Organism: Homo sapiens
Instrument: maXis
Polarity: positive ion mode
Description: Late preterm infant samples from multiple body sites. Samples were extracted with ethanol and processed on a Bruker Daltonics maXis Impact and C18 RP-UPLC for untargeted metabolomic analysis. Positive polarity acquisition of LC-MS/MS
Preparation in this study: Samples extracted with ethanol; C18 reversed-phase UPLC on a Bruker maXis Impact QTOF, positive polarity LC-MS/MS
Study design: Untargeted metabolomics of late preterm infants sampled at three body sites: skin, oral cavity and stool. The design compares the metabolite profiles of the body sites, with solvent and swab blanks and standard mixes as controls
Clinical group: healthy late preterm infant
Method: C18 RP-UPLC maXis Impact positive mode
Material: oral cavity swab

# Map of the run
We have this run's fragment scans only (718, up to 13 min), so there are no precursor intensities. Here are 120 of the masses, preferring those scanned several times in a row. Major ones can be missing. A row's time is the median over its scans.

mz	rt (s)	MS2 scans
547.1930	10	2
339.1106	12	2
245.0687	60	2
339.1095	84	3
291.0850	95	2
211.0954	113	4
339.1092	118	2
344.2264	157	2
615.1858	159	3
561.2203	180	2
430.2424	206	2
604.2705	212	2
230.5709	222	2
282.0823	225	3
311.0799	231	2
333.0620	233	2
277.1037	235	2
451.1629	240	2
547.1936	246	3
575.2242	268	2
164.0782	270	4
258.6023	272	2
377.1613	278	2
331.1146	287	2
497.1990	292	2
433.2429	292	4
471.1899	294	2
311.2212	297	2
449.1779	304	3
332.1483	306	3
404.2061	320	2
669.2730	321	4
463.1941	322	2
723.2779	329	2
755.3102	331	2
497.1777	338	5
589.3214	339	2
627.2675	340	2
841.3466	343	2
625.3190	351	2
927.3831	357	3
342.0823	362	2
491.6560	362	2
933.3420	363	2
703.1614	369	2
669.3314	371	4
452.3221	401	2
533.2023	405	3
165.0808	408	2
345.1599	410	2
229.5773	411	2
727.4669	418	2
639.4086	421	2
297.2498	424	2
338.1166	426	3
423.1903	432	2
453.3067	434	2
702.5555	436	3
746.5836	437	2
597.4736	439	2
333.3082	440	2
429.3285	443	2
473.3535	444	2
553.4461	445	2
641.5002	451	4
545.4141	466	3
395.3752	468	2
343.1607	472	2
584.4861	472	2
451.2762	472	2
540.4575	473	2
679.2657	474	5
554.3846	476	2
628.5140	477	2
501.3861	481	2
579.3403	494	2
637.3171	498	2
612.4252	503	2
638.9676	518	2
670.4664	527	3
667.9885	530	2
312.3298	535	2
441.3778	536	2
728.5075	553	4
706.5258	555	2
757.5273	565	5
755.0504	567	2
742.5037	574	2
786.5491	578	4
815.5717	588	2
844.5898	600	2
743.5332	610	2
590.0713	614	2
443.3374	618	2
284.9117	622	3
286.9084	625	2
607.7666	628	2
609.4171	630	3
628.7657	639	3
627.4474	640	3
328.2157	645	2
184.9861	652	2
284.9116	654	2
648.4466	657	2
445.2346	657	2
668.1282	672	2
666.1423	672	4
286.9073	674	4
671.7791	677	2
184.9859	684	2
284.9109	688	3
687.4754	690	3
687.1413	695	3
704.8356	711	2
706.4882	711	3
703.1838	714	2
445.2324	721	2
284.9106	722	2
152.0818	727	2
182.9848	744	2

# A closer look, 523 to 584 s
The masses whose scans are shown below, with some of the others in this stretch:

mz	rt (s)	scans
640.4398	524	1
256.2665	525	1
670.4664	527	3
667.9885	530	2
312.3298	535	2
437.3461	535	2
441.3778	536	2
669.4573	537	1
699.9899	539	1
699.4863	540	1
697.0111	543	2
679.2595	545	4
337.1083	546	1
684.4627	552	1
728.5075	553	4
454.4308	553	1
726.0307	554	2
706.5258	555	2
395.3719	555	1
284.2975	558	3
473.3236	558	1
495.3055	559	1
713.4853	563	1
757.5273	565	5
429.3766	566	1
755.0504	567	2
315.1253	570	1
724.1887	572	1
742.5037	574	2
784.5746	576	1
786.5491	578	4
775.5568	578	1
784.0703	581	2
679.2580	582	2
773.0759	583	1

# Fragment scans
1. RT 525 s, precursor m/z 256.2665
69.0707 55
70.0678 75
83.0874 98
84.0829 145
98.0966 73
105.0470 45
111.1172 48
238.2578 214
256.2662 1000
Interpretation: Ion formula probably C16H34NO+. This scan alone may not settle the call.

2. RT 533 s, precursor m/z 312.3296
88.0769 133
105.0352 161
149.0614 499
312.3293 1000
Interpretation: Ion formula C20H42NO+; adduct and structure open. This scan alone may not settle the call.

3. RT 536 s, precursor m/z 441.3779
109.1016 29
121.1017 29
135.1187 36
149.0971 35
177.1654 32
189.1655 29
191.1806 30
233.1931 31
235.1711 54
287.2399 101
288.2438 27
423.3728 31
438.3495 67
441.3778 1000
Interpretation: Low-mass fragments fit 121.1017 C9H13+, 109.1016 C8H13+. No formula scored well. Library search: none.

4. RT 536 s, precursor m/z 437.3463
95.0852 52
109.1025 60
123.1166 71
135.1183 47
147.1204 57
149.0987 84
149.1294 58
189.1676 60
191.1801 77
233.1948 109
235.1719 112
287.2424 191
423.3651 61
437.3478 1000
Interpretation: Candidate ion formulas, none certain: C27H49O2S+ 0.77. Assuming C27H49O2S+: assigned ions: 287.2424 C17H35OS+, 235.1719 C12H27O2S+, 233.1948 C13H29OS+, 191.1801 C14H23+, 189.1676 C11H25S+, 149.0987 C7H17OS+, 147.1204 C8H19S+, 135.1183 C10H15+, 123.1166 C9H15+, 109.1025 C8H13+, 95.0852 C7H11+. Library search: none.

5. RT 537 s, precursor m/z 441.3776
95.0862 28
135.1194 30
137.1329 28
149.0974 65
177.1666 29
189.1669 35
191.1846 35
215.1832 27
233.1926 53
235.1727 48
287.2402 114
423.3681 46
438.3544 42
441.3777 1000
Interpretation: Neutral losses: H2O to 423.3681. Low-mass fragments fit 137.1329 C10H17+, 95.0862 C7H11+. Candidate ion formulas, none certain: C27H53O2S+ 0.13. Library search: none.

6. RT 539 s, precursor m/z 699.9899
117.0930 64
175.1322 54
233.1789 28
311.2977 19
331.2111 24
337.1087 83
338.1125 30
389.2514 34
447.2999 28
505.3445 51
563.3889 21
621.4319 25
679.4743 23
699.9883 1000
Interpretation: Candidate ion formulas, none certain: C18H21BrF2N3O19+ 1.00. If right, neutral C18H20BrF2N3O19, [M+H]+. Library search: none.

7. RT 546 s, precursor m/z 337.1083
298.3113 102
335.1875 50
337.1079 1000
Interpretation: Ion formula probably C18H18NaO5+. This scan alone may not settle the call.

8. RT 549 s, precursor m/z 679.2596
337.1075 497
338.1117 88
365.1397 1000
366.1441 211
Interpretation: Candidate ion formulas, none certain: C33H43O15+ 0.49. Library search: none.

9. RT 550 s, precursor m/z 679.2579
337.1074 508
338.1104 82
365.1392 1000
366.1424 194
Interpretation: Candidate ion formulas, none certain: C33H43O15+ 0.29; C31H44NaO15+ 0.11. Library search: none.

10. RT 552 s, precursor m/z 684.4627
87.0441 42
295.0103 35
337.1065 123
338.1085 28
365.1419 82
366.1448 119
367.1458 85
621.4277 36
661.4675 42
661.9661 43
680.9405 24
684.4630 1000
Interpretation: Low-mass fragments fit 87.0441 C4H7O2+. Candidate ion formulas, none certain: C35H67NNaO10+ 0.11. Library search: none.

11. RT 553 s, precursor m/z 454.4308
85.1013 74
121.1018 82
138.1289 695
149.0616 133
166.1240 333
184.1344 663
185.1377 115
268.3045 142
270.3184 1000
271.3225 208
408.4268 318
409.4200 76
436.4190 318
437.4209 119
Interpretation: Ion formula C28H56NO3+; adduct and structure open. Class: Fatty Acyls. This scan alone may not settle the call.
Peaks:
- m/z 85.1013 C6H13+
- m/z 121.1018 C9H13+
- m/z 138.1289 C9H16N+
- m/z 166.1240 C10H16NO+
- m/z 184.1344 C10H18NO2+
- m/z 436.4190 C28H54NO2+ (loss of H2O)

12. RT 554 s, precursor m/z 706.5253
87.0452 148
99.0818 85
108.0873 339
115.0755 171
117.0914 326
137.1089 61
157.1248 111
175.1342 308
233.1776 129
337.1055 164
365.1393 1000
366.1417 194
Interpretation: Low-mass fragments fit 137.1089 C8H13N2+, 99.0818 C6H11O+, 87.0452 C4H7O2+. No formula scored well. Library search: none.

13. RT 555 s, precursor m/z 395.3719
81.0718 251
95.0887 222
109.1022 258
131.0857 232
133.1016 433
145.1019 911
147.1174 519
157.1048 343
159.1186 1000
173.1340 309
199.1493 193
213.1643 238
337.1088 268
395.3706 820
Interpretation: Ion formula probably C29H47+. Class: Steroids and steroid derivatives. This scan alone may not settle the call.
Chance of each structure:
- Ikshusterol, CCC(CCC(C)C1CCC2C3C(O)C=C4CC(O)CCC4(C)C3CCC12C)C(C)C as [M+H-2H2O]+ 0.15
- Stigmast-4-ene-3,6-diol, CCC(CCC(C)C1CCC2C3CC(O)C4=CC(O)CCC4(C)C3CCC12C)C(C)C as [M+H-2H2O]+ 0.04
- CCC(CCC(C)C1CCC2C3C=CC4=CC=CCC4(C)C3CCC12C)C(C)C as [M+H]+ 0.03
- none of these 0.78
Peaks:
- m/z 109.1022 C8H13+
- m/z 131.0857 C10H11+
- m/z 133.1016 C10H13+
- m/z 145.1019 C11H13+
- m/z 147.1174 C11H15+
- m/z 173.1340 C13H17+
- m/z 199.1493 C15H19+
- m/z 213.1643 C16H21+
- m/z 395.3706 C29H47+ precursor

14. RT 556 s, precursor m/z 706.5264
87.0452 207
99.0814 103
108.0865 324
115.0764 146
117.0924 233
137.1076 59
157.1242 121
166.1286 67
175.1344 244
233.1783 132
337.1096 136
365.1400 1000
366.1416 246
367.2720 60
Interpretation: Low-mass fragments fit 137.1076 C8H13N2+, 117.0924 C6H13O2+, 87.0452 C4H7O2+. No formula scored well. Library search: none.

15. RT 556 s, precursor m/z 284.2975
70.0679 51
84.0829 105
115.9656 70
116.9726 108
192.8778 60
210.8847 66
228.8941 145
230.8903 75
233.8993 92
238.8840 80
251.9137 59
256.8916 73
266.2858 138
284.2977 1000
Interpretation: Ion formula probably C18H38NO+. This scan alone may not settle the call.

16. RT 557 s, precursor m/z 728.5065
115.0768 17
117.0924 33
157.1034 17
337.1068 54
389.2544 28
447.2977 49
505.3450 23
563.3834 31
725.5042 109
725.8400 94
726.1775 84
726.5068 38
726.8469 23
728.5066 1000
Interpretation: Low-mass fragments fit 117.0924 C6H13O2+, 115.0768 C6H11O2+. No formula scored well. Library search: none.

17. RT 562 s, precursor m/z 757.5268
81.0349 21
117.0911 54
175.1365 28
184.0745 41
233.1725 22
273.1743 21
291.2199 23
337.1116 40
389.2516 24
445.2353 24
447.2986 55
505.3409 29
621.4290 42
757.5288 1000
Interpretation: Ion formula probably C42H75N2NaO6P+. This ion alone may not settle the call.
Peaks:
- m/z 81.0349 C5H5O+
- m/z 117.0911 C6H13O2+
- m/z 757.5288 C42H75N2NaO6P+ precursor

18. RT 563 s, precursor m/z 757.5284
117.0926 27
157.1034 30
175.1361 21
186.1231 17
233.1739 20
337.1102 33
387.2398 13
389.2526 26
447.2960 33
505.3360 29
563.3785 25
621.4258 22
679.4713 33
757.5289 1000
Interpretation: Ion formula probably C42H75N2NaO6P+. This ion alone may not settle the call.
Peaks:
- m/z 117.0926 C6H13O2+
- m/z 186.1231 C11H17NNa+
- m/z 679.4713 C36H69N2NaO6P+ (loss of C6H6)
- m/z 757.5289 C42H75N2NaO6P+ precursor

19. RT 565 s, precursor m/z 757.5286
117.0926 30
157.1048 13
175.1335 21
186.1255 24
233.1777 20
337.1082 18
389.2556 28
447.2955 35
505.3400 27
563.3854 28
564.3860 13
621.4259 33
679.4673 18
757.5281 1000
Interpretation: Ion formula probably C42H75N2NaO6P+. This ion alone may not settle the call.
Peaks:
- m/z 117.0926 C6H13O2+
- m/z 757.5281 C42H75N2NaO6P+ precursor

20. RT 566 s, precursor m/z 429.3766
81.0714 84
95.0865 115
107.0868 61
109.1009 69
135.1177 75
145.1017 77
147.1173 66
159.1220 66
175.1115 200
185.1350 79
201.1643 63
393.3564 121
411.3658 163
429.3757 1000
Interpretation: Ion formula probably C29H49O2+.
Peaks:
- m/z 81.0714 C6H9+
- m/z 95.0865 C7H11+
- m/z 107.0868 C8H11+
- m/z 109.1009 C8H13+
- m/z 135.1177 C10H15+
- m/z 145.1017 C11H13+
- m/z 147.1173 C11H15+
- m/z 175.1115 C12H15O+
- m/z 201.1643 C15H21+
- m/z 411.3658 C29H47O+ (loss of H2O)
- m/z 429.3757 C29H49O2+ precursor

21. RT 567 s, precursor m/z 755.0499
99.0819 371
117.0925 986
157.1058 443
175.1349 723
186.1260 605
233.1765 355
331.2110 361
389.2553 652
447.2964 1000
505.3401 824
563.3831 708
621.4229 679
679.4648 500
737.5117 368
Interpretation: Low-mass fragments fit 117.0925 C6H13O2+, 99.0819 C6H11O+. No formula scored well. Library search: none.

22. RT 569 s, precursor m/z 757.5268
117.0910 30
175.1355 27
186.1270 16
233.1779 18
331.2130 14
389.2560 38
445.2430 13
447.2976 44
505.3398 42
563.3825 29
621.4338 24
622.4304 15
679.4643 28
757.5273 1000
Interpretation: Ion formula probably C42H75N2NaO6P+. This ion alone may not settle the call.
Peaks:
- m/z 117.0910 C6H13O2+
- m/z 757.5273 C42H75N2NaO6P+ precursor

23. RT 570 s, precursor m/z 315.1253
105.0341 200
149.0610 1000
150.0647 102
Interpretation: [M+H]+ of C18H18O5; probably Diethylene glycol dibenzoate, O=C(OCCOCCOC(=O)c1ccccc1)c1ccccc1 or a near isomer.
Chance of each structure for C18H18O5 [M+H]+:
- Diethylene glycol dibenzoate, O=C(OCCOCCOC(=O)c1ccccc1)c1ccccc1 0.45
- none of these 0.55
Peaks:
- m/z 105.0341 C7H5O+
- m/z 149.0610 C9H9O2+

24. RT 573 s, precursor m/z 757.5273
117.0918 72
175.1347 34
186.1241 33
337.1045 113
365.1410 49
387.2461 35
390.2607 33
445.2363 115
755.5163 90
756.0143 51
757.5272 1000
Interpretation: Ion formula probably C42H75N2NaO6P+. This ion alone may not settle the call.

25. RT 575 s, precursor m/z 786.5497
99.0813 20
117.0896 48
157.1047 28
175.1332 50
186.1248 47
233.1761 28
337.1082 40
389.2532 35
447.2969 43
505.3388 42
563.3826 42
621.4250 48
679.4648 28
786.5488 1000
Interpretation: A weak lead: PC O-36:6, C44H78NO7P, [M+Na]+. This ion alone may not settle the call.
Peaks:
- m/z 99.0813 C6H11O+
- m/z 117.0896 C6H13O2+
- m/z 175.1332 C9H19O3+
- m/z 186.1248 C11H17NNa+
- m/z 233.1761 C12H25O4+

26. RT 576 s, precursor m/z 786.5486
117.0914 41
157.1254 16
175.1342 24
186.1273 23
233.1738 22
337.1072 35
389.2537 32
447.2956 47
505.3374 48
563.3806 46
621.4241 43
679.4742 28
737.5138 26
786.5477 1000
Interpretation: Probably PC O-36:6, C44H78NO7P, as [M+Na]+. This ion alone may not settle the call.
Peaks:
- m/z 117.0914 C6H13O2+
- m/z 175.1342 C9H19O3+
- m/z 186.1273 C13H16N+
- m/z 233.1738 C12H25O4+
- m/z 447.2956 C25H45NaO3P+
- m/z 786.5477 C44H78NNaO7P+ precursor

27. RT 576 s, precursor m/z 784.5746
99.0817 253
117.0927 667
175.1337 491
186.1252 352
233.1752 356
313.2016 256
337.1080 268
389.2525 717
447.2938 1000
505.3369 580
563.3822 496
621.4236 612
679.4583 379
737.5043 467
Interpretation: Tentatively arachidonoyl monothiophosphatidylcholine, CCCCCC=CCC=CCC=CCC=CCCCC(=O)SC(COCCCCCCCCCCCCCCCC)COP(=O)(O)OCC[N+](C)(C)C or a related isomer (C44H83NO6PS, [M]+). This scan alone may not settle the call.
Chance of each structure for C44H83NO6PS [M]+:
- arachidonoyl monothiophosphatidylcholine, CCCCCC=CCC=CCC=CCC=CCCCC(=O)SC(COCCCCCCCCCCCCCCCC)COP(=O)(O)OCC[N+](C)(C)C 0.27
- none of these 0.73
Peaks:
- m/z 99.0817 C6H11O+
- m/z 175.1337 C9H19O3+
- m/z 389.2525 C24H37O2S+
- m/z 447.2938 C27H43O3S+

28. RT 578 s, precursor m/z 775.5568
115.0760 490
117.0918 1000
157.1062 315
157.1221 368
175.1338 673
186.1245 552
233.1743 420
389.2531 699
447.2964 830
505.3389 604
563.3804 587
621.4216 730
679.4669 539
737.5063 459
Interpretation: No formula scored well. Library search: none.

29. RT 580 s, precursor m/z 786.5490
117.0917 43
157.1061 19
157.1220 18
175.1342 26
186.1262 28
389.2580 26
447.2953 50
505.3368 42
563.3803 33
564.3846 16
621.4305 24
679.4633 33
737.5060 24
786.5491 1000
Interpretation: Ion formula probably C44H78NNaO7P+. This ion alone may not settle the call.
Peaks:
- m/z 117.0917 C6H13O2+
- m/z 157.1220 C9H17O2+
- m/z 175.1342 C9H19O3+

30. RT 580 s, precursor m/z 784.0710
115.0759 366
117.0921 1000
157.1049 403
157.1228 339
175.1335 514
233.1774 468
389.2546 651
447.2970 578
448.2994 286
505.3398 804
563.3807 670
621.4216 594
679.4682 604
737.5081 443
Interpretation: No formula scored well. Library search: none.

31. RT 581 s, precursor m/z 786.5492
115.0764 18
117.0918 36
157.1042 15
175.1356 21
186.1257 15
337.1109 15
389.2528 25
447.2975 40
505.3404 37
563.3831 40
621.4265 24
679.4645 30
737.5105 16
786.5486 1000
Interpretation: A weak lead: PC O-36:6, C44H78NO7P, [M+Na]+. This ion alone may not settle the call.
Peaks:
- m/z 115.0764 C6H11O2+
- m/z 117.0918 C6H13O2+
- m/z 786.5486 C44H78NNaO7P+ precursor

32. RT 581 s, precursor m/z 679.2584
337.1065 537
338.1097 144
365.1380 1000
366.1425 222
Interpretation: Candidate ion formulas, none certain: C33H43O15+ 0.37; C31H44NaO15+ 0.09. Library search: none.

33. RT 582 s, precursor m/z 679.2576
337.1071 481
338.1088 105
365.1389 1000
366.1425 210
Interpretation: Candidate ion formulas, none certain: C33H43O15+ 0.34; C31H44NaO15+ 0.12. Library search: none.

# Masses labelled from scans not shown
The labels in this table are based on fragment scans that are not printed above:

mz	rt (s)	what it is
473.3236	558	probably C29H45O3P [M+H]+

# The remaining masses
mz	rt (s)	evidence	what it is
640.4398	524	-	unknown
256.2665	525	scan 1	tentatively C16H34NO+
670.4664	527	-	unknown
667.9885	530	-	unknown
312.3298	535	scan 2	probably C20H42NO+
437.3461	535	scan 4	unknown
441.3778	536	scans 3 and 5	unknown
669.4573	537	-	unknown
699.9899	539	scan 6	unknown
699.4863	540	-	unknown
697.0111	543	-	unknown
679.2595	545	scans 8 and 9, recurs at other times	unknown (perhaps background, or a peak's tail)
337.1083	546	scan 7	tentatively C18H18NaO5+
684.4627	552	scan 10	unknown
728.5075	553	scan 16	unknown
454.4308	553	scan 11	probably C28H56NO3+
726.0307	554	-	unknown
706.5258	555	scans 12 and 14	unknown
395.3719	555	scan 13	tentatively C29H47+
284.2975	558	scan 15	tentatively C18H38NO+
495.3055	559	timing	probably [M+Na]+ of the molecule that gives 473.3236 (C29H45O3P)
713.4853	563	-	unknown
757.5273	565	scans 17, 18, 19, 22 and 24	tentatively C42H75N2NaO6P+
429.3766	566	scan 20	tentatively C29H49O2+
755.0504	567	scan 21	unknown
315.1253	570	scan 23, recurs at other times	likely Diethylene glycol dibenzoate or an isomer, C18H18O5 [M+H]+, usually a lab contaminant (perhaps background, or a peak's tail)
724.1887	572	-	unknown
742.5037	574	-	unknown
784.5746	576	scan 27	tentatively arachidonoyl monothiophosphatidylcholine or an isomer, C44H83NO6PS [M]+
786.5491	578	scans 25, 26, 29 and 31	likely PC O-36:6, C44H78NO7P [M+Na]+
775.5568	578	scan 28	unknown
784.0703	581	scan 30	unknown
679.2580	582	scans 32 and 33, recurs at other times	unknown (perhaps background, or a peak's tail)
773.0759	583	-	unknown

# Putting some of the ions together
- At 558 s, 2 masses probably come from one molecule, C29H45O3P: 473.3236 [M+H]+ and 495.3055 [M+Na]+.